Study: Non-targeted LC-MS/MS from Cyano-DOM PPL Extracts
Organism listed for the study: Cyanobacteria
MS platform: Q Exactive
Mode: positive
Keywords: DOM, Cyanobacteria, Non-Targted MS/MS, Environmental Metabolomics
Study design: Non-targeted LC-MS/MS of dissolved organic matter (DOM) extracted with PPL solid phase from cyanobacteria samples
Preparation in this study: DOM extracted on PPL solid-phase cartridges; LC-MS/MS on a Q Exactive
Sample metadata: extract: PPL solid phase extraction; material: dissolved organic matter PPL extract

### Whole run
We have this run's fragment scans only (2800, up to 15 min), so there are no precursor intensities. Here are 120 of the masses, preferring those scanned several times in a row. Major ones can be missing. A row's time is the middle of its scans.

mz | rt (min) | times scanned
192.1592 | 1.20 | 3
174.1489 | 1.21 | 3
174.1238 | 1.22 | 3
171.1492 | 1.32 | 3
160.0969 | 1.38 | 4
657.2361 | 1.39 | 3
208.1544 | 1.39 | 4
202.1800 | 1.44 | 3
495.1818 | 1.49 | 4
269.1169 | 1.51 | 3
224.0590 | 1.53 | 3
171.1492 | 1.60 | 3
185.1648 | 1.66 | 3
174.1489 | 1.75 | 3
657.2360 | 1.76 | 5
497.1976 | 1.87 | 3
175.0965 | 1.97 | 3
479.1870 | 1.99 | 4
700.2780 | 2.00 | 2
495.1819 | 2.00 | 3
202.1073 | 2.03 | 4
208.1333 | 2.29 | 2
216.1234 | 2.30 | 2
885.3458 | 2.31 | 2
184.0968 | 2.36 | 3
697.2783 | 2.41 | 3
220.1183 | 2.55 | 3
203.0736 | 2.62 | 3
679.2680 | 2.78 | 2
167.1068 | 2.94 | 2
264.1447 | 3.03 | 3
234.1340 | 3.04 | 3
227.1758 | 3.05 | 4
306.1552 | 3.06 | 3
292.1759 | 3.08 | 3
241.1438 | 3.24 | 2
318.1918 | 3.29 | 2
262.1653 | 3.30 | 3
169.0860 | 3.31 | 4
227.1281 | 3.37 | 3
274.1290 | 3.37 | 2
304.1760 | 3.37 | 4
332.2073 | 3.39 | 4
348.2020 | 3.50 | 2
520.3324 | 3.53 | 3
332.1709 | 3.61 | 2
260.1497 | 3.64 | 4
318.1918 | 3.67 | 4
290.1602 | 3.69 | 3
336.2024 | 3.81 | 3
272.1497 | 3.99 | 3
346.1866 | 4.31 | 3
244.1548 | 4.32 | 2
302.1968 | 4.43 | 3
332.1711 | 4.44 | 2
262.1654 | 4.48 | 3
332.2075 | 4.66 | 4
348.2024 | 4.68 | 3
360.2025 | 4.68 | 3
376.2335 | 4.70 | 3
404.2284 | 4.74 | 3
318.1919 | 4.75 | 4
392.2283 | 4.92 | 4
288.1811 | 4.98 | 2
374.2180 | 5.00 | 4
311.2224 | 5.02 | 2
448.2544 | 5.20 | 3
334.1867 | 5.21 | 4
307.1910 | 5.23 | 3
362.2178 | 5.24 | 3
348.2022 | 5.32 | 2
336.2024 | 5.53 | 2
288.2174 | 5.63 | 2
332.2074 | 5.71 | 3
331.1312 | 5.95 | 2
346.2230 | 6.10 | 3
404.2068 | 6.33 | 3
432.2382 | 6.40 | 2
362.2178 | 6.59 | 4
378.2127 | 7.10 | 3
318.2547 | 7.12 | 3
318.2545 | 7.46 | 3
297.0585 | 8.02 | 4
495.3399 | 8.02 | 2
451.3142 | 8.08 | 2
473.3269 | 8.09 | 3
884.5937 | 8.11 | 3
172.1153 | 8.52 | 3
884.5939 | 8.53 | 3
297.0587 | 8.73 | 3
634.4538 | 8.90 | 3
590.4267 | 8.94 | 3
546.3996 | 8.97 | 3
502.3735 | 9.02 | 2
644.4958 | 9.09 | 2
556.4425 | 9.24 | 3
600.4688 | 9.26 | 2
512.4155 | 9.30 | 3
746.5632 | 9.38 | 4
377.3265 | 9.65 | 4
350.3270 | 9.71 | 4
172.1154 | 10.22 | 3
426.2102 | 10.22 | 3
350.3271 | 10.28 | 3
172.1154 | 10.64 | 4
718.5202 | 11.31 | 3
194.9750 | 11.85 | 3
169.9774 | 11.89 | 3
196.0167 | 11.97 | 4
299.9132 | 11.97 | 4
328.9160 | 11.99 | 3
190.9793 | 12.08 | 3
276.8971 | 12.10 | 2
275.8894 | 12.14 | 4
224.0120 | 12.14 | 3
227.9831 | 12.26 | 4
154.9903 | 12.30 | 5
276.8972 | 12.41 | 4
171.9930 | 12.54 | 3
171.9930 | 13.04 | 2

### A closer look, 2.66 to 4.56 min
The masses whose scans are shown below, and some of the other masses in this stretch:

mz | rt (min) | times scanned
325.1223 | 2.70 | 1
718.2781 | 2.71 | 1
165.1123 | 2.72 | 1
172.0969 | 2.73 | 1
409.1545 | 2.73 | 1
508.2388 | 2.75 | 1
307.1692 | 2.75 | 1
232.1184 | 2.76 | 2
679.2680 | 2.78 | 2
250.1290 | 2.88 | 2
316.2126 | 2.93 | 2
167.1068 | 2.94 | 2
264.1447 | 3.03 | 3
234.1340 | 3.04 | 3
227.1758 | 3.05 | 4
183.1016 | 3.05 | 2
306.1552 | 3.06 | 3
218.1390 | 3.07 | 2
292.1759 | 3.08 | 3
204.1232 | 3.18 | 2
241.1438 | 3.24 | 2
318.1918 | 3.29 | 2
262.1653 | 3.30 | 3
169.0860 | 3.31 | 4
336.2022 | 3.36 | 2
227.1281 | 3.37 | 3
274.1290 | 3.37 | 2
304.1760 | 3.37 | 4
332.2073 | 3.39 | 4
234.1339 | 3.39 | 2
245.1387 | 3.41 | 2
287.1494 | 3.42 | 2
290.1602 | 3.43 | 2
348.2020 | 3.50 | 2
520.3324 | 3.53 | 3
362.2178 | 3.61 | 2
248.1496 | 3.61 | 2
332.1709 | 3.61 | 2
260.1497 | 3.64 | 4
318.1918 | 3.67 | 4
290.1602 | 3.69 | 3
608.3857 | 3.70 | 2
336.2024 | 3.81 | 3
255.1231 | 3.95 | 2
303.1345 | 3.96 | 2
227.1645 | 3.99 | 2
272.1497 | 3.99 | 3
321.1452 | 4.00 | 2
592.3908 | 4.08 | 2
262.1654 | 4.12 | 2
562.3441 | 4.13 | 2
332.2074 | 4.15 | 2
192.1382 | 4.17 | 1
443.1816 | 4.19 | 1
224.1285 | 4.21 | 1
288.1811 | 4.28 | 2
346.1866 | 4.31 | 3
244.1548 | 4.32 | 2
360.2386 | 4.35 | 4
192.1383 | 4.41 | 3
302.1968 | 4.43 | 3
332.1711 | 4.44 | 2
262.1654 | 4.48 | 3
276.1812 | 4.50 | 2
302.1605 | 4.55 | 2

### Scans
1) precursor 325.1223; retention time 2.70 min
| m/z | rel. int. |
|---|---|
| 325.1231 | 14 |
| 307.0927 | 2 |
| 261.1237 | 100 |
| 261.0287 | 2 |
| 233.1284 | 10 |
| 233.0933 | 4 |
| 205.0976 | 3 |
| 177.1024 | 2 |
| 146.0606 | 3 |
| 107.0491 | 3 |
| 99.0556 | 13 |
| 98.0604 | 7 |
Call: Ion C15H21N2O4S+, likely [M+H]+ of C15H20N2O4S; structure open. Estimated probability 0.78.
Fragment ions:
  325.1231 C15H21N2O4S+ precursor
  261.1237 C14H17N2O3+
  233.1284 C13H17N2O2+
  233.0933 C12H13N2O3+
  99.0556 C4H7N2O+
  98.0604 C5H8NO+

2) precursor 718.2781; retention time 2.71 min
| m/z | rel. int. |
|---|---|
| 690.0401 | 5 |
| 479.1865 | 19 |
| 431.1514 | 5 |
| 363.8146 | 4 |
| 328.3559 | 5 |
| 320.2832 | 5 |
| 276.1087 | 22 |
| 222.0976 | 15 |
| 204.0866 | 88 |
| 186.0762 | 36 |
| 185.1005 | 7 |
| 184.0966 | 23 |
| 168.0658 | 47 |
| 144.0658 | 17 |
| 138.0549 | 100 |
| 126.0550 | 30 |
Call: Ion C28H48NO20+, likely [M+H]+ of C28H47NO20; structure open. Estimated probability 0.89.
Fragment ions:
  276.1087 C11H18NO7+
  222.0976 C8H16NO6+
  204.0866 C8H14NO5+
  186.0762 C8H12NO4+
  184.0966 C9H14NO3+
  168.0658 C8H10NO3+
  144.0658 C6H10NO3+
  138.0549 C7H8NO2+
  126.0550 C6H8NO2+

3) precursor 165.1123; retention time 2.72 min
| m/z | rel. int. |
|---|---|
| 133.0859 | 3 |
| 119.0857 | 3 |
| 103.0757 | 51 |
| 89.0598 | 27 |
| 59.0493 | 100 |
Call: Likely Triethylene glycol monomethyl ether, COCCOCCOCCO (C7H16O4, [M+H]+). Estimated probability 0.75. Likely class: Organooxygen compounds.
Possible structures for C7H16O4 [M+H]+ (probability):
  Triethylene glycol monomethyl ether, COCCOCCOCCO, p=0.75
  other, p=0.25
Fragment ions:
  103.0757 C5H11O2+ (*CCOCCOC)
  89.0598 C4H9O2+
  59.0493 C3H7O+

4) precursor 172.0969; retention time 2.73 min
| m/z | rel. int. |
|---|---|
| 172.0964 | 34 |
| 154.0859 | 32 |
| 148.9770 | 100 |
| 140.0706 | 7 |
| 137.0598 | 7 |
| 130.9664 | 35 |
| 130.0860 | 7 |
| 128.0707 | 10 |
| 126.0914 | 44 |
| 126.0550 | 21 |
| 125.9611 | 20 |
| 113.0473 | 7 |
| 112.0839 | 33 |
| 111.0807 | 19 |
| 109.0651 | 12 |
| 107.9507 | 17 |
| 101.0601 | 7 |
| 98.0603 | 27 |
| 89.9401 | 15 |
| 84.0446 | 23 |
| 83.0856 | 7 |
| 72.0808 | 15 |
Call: Best ion formula, uncertain: C8H14NO3+.

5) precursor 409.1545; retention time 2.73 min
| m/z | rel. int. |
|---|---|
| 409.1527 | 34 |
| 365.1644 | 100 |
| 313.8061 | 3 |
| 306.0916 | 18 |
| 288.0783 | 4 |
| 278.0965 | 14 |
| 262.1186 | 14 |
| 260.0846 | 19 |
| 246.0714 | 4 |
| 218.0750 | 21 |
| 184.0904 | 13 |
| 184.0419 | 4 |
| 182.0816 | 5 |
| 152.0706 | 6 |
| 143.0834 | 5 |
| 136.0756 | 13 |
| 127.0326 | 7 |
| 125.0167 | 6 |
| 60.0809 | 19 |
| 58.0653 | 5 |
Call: Best ion formula, uncertain: C18H25N4O5S+. Estimated probability 0.87.
Fragment ions:
  409.1527 C18H25N4O5S+ precursor
  365.1644 C17H25N4O3S+
  306.0916 C14H16N3O3S+
  278.0965 C13H16N3O2S+
  262.1186 C13H16N3O3+
  260.0846 C13H14N3OS+
  218.0750 C11H12N3S+
  184.0904 C8H14N3S+
  182.0816 C9H12NO3+
  152.0706 C8H10NO2+
  136.0756 C8H10NO+
  127.0326 C5H7N2S+
  125.0167 C5H5N2S+
  60.0809 C3H10N+
  58.0653 C3H8N+

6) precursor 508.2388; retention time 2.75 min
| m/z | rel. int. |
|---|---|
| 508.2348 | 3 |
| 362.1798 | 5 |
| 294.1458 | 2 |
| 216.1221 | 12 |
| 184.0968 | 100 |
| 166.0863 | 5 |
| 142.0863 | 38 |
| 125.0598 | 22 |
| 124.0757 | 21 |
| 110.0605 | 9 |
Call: Tentative formulas, best first: C22H38NO12+ 0.83. Under C22H38NO12+: fragments: 362.1798 C16H28NO8+, 216.1221 C10H18NO4+, 184.0968 C9H14NO3+, 166.0863 C9H12NO2+, 125.0598 C7H9O2+. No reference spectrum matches.

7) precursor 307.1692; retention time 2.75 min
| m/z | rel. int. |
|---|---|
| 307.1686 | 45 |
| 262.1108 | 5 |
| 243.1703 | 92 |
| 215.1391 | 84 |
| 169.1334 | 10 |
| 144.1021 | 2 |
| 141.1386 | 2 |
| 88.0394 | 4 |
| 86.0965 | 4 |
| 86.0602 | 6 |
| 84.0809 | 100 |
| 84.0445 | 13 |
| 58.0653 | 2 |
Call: Tentative formulas, best first: C13H27N2O4S+ 0.83. The first would be C13H26N2O4S as [M+H]+. Under C13H27N2O4S+: assigned ions: 262.1108 C11H20NO4S+, 243.1703 C12H23N2O3+, 215.1391 C10H19N2O3+, 169.1334 C9H17N2O+, 88.0394 C3H6NO2+, 86.0602 C4H8NO+, 84.0809 C5H10N+, 84.0445 C4H6NO+. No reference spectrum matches.

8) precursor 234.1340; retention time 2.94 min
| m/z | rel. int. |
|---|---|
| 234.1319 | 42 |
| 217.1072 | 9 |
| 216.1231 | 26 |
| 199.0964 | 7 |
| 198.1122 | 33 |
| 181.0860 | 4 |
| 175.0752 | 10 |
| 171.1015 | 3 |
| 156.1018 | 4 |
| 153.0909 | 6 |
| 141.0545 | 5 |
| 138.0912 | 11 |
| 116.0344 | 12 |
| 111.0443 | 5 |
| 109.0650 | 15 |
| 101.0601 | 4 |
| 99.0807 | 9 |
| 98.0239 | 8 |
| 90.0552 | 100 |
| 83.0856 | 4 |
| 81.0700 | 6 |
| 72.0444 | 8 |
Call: Ion formula C10H20NO5+; adduct and structure open. Estimated probability 1.00.
Fragment ions:
  234.1319 C10H20NO5+ precursor
  217.1072 C10H17O5+
  216.1231 C10H18NO4+
  199.0964 C10H15O4+
  198.1122 C10H16NO3+
  156.1018 C8H14NO2+
  153.0909 C9H13O2+
  141.0545 C7H9O3+
  138.0912 C8H12NO+
  116.0344 C4H6NO3+
  111.0443 C6H7O2+
  109.0650 C7H9O+
  101.0601 C5H9O2+
  99.0807 C6H11O+
  98.0239 C4H4NO2+
  90.0552 C3H8NO2+
  83.0856 C6H11+
  81.0700 C6H9+
  72.0444 C3H6NO+

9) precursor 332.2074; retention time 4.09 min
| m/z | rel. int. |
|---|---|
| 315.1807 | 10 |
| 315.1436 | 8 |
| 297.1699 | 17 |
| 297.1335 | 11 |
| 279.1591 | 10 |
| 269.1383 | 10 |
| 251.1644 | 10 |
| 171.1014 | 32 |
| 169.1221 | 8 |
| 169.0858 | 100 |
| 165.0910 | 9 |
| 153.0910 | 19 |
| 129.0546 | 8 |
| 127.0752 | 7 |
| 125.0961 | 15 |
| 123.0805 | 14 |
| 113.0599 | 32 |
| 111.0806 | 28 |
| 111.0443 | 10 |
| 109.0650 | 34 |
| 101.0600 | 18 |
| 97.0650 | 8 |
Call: Ion formula C16H30NO6+; adduct and structure open. Estimated probability 0.98.
Fragment ions:
  315.1807 C16H27O6+
  297.1699 C16H25O5+
  279.1591 C16H23O4+
  269.1383 C14H21O5+
  251.1644 C15H23O3+
  171.1014 C9H15O3+
  169.1221 C10H17O2+
  169.0858 C9H13O3+
  165.0910 C10H13O2+
  153.0910 C9H13O2+
  129.0546 C6H9O3+
  127.0752 C7H11O2+
  125.0961 C8H13O+
  123.0805 C8H11O+
  113.0599 C6H9O2+
  111.0806 C7H11O+
  111.0443 C6H7O2+
  109.0650 C7H9O+
  101.0600 C5H9O2+
  97.0650 C6H9O+

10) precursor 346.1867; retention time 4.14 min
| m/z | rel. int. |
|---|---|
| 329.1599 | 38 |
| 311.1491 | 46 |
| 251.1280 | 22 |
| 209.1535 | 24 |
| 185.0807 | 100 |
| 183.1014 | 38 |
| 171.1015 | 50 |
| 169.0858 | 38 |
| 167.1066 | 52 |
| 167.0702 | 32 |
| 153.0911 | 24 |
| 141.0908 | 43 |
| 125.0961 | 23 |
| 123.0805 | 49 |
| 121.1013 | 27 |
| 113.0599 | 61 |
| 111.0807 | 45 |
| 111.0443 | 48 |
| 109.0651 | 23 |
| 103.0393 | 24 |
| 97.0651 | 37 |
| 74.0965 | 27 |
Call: Ion formula C16H28NO7+; adduct and structure open. Estimated probability 1.00.
Fragment ions:
  329.1599 C16H25O7+
  311.1491 C16H23O6+
  251.1280 C14H19O4+
  209.1535 C13H21O2+
  185.0807 C9H13O4+
  183.1014 C10H15O3+
  171.1015 C9H15O3+
  169.0858 C9H13O3+
  167.1066 C10H15O2+
  167.0702 C9H11O3+
  153.0911 C9H13O2+
  141.0908 C8H13O2+
  125.0961 C8H13O+
  123.0805 C8H11O+
  121.1013 C9H13+
  113.0599 C6H9O2+
  111.0807 C7H11O+
  111.0443 C6H7O2+
  109.0651 C7H9O+
  103.0393 C4H7O3+
  97.0651 C6H9O+

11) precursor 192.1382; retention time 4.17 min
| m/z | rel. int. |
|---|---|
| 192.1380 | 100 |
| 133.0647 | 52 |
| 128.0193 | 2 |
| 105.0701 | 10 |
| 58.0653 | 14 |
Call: Ion formula C12H18NO+; adduct and structure open. Estimated probability 0.91.
Fragment ions:
  192.1380 C12H18NO+ precursor
  133.0647 C9H9O+
  105.0701 C8H9+
  58.0653 C3H8N+

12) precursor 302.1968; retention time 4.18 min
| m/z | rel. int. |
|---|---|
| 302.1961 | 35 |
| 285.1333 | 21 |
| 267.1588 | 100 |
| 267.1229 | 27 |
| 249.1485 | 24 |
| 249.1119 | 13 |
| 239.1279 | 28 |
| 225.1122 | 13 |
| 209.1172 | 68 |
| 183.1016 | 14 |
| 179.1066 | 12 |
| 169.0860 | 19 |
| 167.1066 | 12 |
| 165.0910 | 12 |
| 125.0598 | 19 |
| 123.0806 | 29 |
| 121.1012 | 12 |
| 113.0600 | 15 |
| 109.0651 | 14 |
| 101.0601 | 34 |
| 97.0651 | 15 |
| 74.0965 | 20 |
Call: Ion formula C15H28NO5+; adduct and structure open. Estimated probability 1.00.
Fragment ions:
  302.1961 C15H28NO5+ precursor
  267.1588 C15H23O4+
  249.1485 C15H21O3+
  239.1279 C13H19O4+
  225.1122 C12H17O4+
  209.1172 C12H17O3+
  183.1016 C10H15O3+
  169.0860 C9H13O3+
  167.1066 C10H15O2+
  165.0910 C10H13O2+
  125.0598 C7H9O2+
  123.0806 C8H11O+
  121.1012 C9H13+
  113.0600 C6H9O2+
  109.0651 C7H9O+
  101.0601 C5H9O2+
  97.0651 C6H9O+

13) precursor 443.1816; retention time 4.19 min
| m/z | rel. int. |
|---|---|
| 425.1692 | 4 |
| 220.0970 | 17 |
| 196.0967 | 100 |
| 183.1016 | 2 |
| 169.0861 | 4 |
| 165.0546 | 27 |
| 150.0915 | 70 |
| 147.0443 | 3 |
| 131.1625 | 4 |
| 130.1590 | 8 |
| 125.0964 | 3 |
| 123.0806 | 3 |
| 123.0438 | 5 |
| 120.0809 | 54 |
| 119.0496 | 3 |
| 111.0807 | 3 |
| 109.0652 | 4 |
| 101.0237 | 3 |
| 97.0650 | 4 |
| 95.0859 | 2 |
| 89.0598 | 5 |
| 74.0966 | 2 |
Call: Ion C23H27N2O7+, likely [M+H]+ of C23H26N2O7; structure open. Estimated probability 1.00.
Possible structures for C23H26N2O7 [M+H]+ (probability):
  CN(C(=O)C(Cc1ccccc1)NC(=O)CCC(=O)O)C(Cc1ccc(O)cc1)C(=O)O (in silico), p=0.16
  other, p=0.84
Fragment ions:
  220.0970 C12H14NO3+
  196.0967 C10H14NO3+
  169.0861 C9H13O3+
  165.0546 C9H9O3+
  150.0915 C9H12NO+
  123.0438 C7H7O2+
  120.0809 C8H10N+
  97.0650 C6H9O+
  89.0598 C4H9O2+

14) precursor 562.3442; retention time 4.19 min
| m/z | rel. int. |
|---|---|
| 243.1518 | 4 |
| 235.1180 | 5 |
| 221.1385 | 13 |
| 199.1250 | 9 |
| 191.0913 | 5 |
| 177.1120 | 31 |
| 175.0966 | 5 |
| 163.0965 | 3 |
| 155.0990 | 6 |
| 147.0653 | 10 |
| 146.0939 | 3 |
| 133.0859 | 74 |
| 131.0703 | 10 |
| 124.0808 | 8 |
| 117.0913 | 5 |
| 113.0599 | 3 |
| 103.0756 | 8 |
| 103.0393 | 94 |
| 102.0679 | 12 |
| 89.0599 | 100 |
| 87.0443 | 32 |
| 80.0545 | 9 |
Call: Ion C24H52NO13+, likely [M+NH4]+ of C24H48O13; structure open. Estimated probability 0.98.
Possible structures for C24H48O13 [M+NH4]+ (probability):
  CCOC(=O)COCCOCCOCCOCCOCCOCCOCCOCCOCCOCCO (in silico), p=0.19
  COC(=O)CCOCCOCCOCCOCCOCCOCCOCCOCCOCCOCCO, p=0.03
  other, p=0.78
Fragment ions:
  235.1180 C10H19O6+
  221.1385 C10H21O5+
  191.0913 C8H15O5+
  177.1120 C8H17O4+
  175.0966 C8H15O4+
  147.0653 C6H11O4+
  133.0859 C6H13O3+
  131.0703 C6H11O3+
  117.0913 C6H13O2+
  103.0756 C5H11O2+
  103.0393 C4H7O3+
  89.0599 C4H9O2+
  87.0443 C4H7O2+

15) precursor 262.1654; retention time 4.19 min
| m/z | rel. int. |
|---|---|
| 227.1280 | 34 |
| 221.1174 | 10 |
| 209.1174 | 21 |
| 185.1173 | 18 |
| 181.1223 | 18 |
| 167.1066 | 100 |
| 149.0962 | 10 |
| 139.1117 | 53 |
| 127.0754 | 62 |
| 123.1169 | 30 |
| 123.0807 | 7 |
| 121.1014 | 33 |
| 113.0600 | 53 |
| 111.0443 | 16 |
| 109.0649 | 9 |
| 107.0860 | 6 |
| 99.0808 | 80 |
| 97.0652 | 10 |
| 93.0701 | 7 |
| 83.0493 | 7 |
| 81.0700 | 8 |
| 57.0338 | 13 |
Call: Ion C12H24NO5+, likely [M+NH4]+ of C12H20O5; structure open. Estimated probability 0.98.
Fragment ions:
  227.1280 C12H19O4+
  209.1174 C12H17O3+
  185.1173 C10H17O3+
  181.1223 C11H17O2+
  167.1066 C10H15O2+
  149.0962 C10H13O+
  139.1117 C9H15O+
  127.0754 C7H11O2+
  123.1169 C9H15+
  123.0807 C8H11O+
  121.1014 C9H13+
  113.0600 C6H9O2+
  111.0443 C6H7O2+
  109.0649 C7H9O+
  107.0860 C8H11+
  99.0808 C6H11O+
  97.0652 C6H9O+
  93.0701 C7H9+
  83.0493 C5H7O+
  81.0700 C6H9+
  57.0338 C3H5O+

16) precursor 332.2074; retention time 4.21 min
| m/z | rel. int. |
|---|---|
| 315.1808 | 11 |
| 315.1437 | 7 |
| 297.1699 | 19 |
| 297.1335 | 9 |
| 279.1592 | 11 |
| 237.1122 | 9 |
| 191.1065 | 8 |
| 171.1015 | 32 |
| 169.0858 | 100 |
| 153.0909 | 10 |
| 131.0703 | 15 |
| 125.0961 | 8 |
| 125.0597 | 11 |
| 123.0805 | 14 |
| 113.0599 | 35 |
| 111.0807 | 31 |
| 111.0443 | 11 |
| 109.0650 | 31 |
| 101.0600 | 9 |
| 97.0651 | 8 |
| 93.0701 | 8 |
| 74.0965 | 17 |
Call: Ion formula C16H30NO6+; adduct and structure open. Estimated probability 0.98.
Fragment ions:
  315.1808 C16H27O6+
  297.1699 C16H25O5+
  279.1592 C16H23O4+
  237.1122 C13H17O4+
  171.1015 C9H15O3+
  169.0858 C9H13O3+
  153.0909 C9H13O2+
  131.0703 C6H11O3+
  125.0961 C8H13O+
  125.0597 C7H9O2+
  123.0805 C8H11O+
  113.0599 C6H9O2+
  111.0807 C7H11O+
  111.0443 C6H7O2+
  109.0650 C7H9O+
  101.0600 C5H9O2+
  97.0651 C6H9O+
  93.0701 C7H9+

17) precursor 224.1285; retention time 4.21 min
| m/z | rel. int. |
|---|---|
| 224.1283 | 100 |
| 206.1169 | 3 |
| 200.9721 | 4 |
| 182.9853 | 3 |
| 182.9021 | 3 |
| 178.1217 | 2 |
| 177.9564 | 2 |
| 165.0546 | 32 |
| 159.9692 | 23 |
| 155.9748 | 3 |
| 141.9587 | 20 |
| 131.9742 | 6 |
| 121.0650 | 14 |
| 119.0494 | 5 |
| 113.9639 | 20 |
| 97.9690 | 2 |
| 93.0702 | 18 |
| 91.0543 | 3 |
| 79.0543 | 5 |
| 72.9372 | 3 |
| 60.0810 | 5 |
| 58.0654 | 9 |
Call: Ion formula C12H18NO3+; adduct and structure open. Estimated probability 1.00.
Fragment ions:
  224.1283 C12H18NO3+ precursor
  206.1169 C12H16NO2+
  178.1217 C11H16NO+
  165.0546 C9H9O3+
  121.0650 C8H9O+
  119.0494 C8H7O+
  93.0702 C7H9+
  91.0543 C7H7+
  79.0543 C6H7+
  60.0810 C3H10N+
  58.0654 C3H8N+

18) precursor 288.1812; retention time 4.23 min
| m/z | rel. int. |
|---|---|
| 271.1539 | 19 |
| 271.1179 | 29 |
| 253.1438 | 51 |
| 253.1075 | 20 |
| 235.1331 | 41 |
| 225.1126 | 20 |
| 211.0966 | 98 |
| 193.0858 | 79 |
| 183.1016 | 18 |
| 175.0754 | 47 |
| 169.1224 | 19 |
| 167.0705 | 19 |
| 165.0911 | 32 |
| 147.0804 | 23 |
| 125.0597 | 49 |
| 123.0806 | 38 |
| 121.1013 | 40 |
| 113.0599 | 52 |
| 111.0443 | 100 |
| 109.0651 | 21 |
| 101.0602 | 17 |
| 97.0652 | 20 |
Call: Ion C14H26NO5+, likely [M+NH4]+ of C14H22O5; structure open. Estimated probability 0.98.
Fragment ions:
  271.1539 C14H23O5+
  253.1438 C14H21O4+
  235.1331 C14H19O3+
  225.1126 C12H17O4+
  211.0966 C11H15O4+
  193.0858 C11H13O3+
  183.1016 C10H15O3+
  175.0754 C11H11O2+
  169.1224 C10H17O2+
  147.0804 C10H11O+
  125.0597 C7H9O2+
  123.0806 C8H11O+
  121.1013 C9H13+
  113.0599 C6H9O2+
  111.0443 C6H7O2+
  109.0651 C7H9O+
  101.0602 C5H9O2+
  97.0652 C6H9O+

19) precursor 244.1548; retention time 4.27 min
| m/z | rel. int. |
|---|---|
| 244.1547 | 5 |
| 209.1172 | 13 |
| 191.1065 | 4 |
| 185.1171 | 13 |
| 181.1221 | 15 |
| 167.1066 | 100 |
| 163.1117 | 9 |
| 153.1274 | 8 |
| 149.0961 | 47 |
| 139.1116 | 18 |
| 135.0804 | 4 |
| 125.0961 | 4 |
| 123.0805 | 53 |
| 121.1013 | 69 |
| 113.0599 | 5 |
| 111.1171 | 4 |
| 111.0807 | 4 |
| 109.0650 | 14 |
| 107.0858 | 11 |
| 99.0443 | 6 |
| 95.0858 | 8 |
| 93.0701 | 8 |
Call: Ion formula C12H22NO4+; adduct and structure open. Estimated probability 1.00.
Fragment ions:
  244.1547 C12H22NO4+ precursor
  209.1172 C12H17O3+
  185.1171 C10H17O3+
  181.1221 C11H17O2+
  167.1066 C10H15O2+
  163.1117 C11H15O+
  153.1274 C10H17O+
  149.0961 C10H13O+
  139.1116 C9H15O+
  135.0804 C9H11O+
  125.0961 C8H13O+
  123.0805 C8H11O+
  121.1013 C9H13+
  113.0599 C6H9O2+
  111.0807 C7H11O+
  109.0650 C7H9O+
  107.0858 C8H11+
  99.0443 C5H7O2+
  95.0858 C7H11+
  93.0701 C7H9+

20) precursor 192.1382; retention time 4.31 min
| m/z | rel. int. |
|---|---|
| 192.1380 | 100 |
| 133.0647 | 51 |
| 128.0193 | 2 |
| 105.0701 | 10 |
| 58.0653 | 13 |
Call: Ion formula C12H18NO+; adduct and structure open. Estimated probability 0.91.
Fragment ions:
  192.1380 C12H18NO+ precursor
  133.0647 C9H9O+
  105.0701 C8H9+
  58.0653 C3H8N+

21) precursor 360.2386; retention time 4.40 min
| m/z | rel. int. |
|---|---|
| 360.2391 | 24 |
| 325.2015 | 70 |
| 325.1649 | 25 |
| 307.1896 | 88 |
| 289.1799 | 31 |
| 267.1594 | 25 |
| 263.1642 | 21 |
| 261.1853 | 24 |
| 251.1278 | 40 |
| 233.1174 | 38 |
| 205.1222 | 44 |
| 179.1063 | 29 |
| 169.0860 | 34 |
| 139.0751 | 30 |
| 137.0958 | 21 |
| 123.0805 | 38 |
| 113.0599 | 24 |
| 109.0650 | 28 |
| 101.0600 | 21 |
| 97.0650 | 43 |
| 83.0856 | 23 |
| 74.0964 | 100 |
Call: Ion formula C18H34NO6+; adduct and structure open. Estimated probability 0.99.
Fragment ions:
  360.2391 C18H34NO6+ precursor
  325.2015 C18H29O5+
  307.1896 C18H27O4+
  289.1799 C18H25O3+
  267.1594 C15H23O4+
  263.1642 C16H23O3+
  261.1853 C17H25O2+
  179.1063 C11H15O2+
  169.0860 C9H13O3+
  139.0751 C8H11O2+
  137.0958 C9H13O+
  123.0805 C8H11O+
  113.0599 C6H9O2+
  109.0650 C7H9O+
  101.0600 C5H9O2+
  97.0650 C6H9O+
  83.0856 C6H11+

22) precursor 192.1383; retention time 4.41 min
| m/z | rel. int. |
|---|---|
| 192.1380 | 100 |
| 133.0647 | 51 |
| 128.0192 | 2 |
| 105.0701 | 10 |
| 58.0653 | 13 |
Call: Ion formula C12H18NO+; adduct and structure open. Estimated probability 0.91.
Fragment ions:
  192.1380 C12H18NO+ precursor
  133.0647 C9H9O+
  105.0701 C8H9+
  58.0653 C3H8N+

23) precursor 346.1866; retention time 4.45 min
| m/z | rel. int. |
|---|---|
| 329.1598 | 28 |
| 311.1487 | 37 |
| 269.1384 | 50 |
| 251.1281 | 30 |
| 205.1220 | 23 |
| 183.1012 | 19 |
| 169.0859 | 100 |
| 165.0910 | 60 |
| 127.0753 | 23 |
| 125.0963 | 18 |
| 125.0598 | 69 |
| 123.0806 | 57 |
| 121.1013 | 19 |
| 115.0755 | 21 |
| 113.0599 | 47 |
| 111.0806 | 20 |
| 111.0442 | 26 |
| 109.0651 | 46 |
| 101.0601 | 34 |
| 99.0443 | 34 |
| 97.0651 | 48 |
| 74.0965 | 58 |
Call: Ion formula C16H28NO7+; adduct and structure open. Estimated probability 0.99.
Fragment ions:
  329.1598 C16H25O7+
  311.1487 C16H23O6+
  269.1384 C14H21O5+
  251.1281 C14H19O4+
  205.1220 C13H17O2+
  183.1012 C10H15O3+
  169.0859 C9H13O3+
  165.0910 C10H13O2+
  127.0753 C7H11O2+
  125.0963 C8H13O+
  125.0598 C7H9O2+
  123.0806 C8H11O+
  121.1013 C9H13+
  115.0755 C6H11O2+
  113.0599 C6H9O2+
  111.0806 C7H11O+
  111.0442 C6H7O2+
  109.0651 C7H9O+
  101.0601 C5H9O2+
  99.0443 C5H7O2+
  97.0651 C6H9O+

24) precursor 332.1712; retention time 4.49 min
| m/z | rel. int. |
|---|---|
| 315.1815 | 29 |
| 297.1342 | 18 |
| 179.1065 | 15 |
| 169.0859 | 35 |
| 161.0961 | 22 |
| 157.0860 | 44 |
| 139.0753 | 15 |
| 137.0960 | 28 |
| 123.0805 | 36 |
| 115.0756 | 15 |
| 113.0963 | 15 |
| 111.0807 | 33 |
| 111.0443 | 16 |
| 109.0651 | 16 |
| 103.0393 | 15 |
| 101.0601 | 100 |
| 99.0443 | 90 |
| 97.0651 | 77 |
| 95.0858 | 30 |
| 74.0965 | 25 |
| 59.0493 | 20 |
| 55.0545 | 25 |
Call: Ion formula C15H26NO7+; adduct and structure open. Estimated probability 0.97.
Fragment ions:
  297.1342 C15H21O6+
  179.1065 C11H15O2+
  169.0859 C9H13O3+
  161.0961 C11H13O+
  157.0860 C8H13O3+
  139.0753 C8H11O2+
  137.0960 C9H13O+
  123.0805 C8H11O+
  115.0756 C6H11O2+
  113.0963 C7H13O+
  111.0807 C7H11O+
  111.0443 C6H7O2+
  109.0651 C7H9O+
  103.0393 C4H7O3+
  101.0601 C5H9O2+
  99.0443 C5H7O2+
  97.0651 C6H9O+
  95.0858 C7H11+
  59.0493 C3H7O+
  55.0545 C4H7+

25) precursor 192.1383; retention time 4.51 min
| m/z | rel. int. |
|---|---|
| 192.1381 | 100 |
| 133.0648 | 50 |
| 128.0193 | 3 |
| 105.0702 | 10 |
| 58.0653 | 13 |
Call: Ion formula C12H18NO+; adduct and structure open. Estimated probability 0.91.
Fragment ions:
  192.1381 C12H18NO+ precursor
  133.0648 C9H9O+
  105.0702 C8H9+
  58.0653 C3H8N+

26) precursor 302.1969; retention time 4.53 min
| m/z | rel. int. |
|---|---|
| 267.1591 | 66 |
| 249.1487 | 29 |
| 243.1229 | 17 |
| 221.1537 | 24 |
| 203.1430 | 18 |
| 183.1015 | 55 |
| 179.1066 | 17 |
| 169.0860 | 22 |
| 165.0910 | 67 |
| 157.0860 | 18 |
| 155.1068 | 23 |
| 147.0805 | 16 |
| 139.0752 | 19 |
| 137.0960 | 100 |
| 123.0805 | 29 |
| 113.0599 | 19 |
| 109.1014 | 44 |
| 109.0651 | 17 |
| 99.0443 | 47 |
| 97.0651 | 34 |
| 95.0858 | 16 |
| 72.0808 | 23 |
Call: Ion formula C15H28NO5+; adduct and structure open. Estimated probability 1.00.
Fragment ions:
  267.1591 C15H23O4+
  249.1487 C15H21O3+
  243.1229 C12H19O5+
  221.1537 C14H21O2+
  203.1430 C14H19O+
  183.1015 C10H15O3+
  169.0860 C9H13O3+
  165.0910 C10H13O2+
  157.0860 C8H13O3+
  155.1068 C9H15O2+
  147.0805 C10H11O+
  139.0752 C8H11O2+
  137.0960 C9H13O+
  123.0805 C8H11O+
  113.0599 C6H9O2+
  109.1014 C8H13+
  109.0651 C7H9O+
  99.0443 C5H7O2+
  97.0651 C6H9O+
  95.0858 C7H11+

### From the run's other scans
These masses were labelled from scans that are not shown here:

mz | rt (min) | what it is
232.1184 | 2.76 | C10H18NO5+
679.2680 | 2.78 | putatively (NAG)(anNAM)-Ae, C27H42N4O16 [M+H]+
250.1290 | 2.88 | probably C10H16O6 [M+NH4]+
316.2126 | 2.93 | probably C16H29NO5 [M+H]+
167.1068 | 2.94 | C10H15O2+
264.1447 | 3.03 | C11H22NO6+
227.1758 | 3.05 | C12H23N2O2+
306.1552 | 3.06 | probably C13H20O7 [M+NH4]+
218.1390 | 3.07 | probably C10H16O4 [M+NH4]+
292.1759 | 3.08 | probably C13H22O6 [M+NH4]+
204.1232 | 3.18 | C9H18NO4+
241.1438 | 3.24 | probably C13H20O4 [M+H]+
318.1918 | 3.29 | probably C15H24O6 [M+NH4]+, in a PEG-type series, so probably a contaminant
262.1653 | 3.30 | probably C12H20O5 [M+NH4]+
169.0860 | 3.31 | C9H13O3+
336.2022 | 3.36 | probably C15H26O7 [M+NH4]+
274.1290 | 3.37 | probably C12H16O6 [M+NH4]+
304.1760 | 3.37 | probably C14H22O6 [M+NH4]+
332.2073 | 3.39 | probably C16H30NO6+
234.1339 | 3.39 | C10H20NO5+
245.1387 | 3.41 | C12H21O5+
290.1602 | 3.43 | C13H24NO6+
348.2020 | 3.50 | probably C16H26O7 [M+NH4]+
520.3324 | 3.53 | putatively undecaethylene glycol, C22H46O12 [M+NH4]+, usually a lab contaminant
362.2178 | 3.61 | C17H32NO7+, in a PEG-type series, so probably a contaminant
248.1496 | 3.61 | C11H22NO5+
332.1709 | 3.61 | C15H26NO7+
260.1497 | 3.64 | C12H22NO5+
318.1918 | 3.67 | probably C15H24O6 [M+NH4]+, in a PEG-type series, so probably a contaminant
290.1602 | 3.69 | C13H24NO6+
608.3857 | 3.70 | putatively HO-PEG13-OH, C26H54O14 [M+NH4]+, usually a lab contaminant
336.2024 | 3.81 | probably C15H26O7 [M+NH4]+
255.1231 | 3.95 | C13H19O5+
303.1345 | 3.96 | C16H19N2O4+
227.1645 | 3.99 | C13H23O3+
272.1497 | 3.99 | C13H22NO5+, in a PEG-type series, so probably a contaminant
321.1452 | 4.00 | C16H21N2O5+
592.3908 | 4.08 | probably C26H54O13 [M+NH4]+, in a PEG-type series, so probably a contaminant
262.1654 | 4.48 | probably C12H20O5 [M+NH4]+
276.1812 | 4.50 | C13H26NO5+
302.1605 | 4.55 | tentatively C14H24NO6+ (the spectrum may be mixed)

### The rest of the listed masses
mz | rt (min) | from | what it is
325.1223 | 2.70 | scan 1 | probably C15H20N2O4S [M+H]+
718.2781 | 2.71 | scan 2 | probably C28H47NO20 [M+H]+
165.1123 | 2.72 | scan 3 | likely Triethylene glycol monomethyl ether, C7H16O4 [M+H]+, usually a lab contaminant
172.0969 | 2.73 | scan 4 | tentatively C8H14NO3+
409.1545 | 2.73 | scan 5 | tentatively C18H25N4O5S+
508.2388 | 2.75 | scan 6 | unknown
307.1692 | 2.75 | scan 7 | unknown
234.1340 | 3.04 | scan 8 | C10H20NO5+
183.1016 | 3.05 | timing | probably [M+H-H2O]+ of the molecule that gives 218.1390 (C10H16O4)
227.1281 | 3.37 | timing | probably [M+H-H2O]+ of the molecule that gives 262.1653 (C12H20O5)
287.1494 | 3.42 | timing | probably [M+H]+ of the molecule that gives 304.1760 (C14H22O6)
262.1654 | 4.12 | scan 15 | probably C12H20O5 [M+NH4]+
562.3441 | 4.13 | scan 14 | probably C24H48O13 [M+NH4]+, in a PEG-type series, so probably a contaminant
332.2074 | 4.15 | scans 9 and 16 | C16H30NO6+, in a PEG-type series, so probably a contaminant
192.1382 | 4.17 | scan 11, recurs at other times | C12H18NO+ (perhaps background, or a peak's tail)
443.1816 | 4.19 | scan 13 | probably C23H26N2O7 [M+H]+
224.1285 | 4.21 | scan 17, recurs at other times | C12H18NO3+ (perhaps background, or a peak's tail)
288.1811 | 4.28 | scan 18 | probably C14H22O5 [M+NH4]+, in a PEG-type series, so probably a contaminant
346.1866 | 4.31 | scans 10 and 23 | C16H28NO7+
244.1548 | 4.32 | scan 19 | C12H22NO4+, in a PEG-type series, so probably a contaminant
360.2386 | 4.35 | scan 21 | C18H34NO6+
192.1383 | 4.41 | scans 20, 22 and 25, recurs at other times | C12H18NO+ (perhaps background, or a peak's tail)
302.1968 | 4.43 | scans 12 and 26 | C15H28NO5+
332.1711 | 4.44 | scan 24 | C15H26NO7+

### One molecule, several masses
- At 3.07 min, 2 masses probably come from one molecule, C10H16O4: 218.1390 [M+NH4]+ and 183.1016 [M+H-H2O]+.
- At 3.30 min, 2 masses probably come from one molecule, C12H20O5: 262.1653 [M+NH4]+ and 227.1281 [M+H-H2O]+.
- At 3.37 min, 2 masses probably come from one molecule, C14H22O6: 304.1760 [M+NH4]+ and 287.1494 [M+H]+.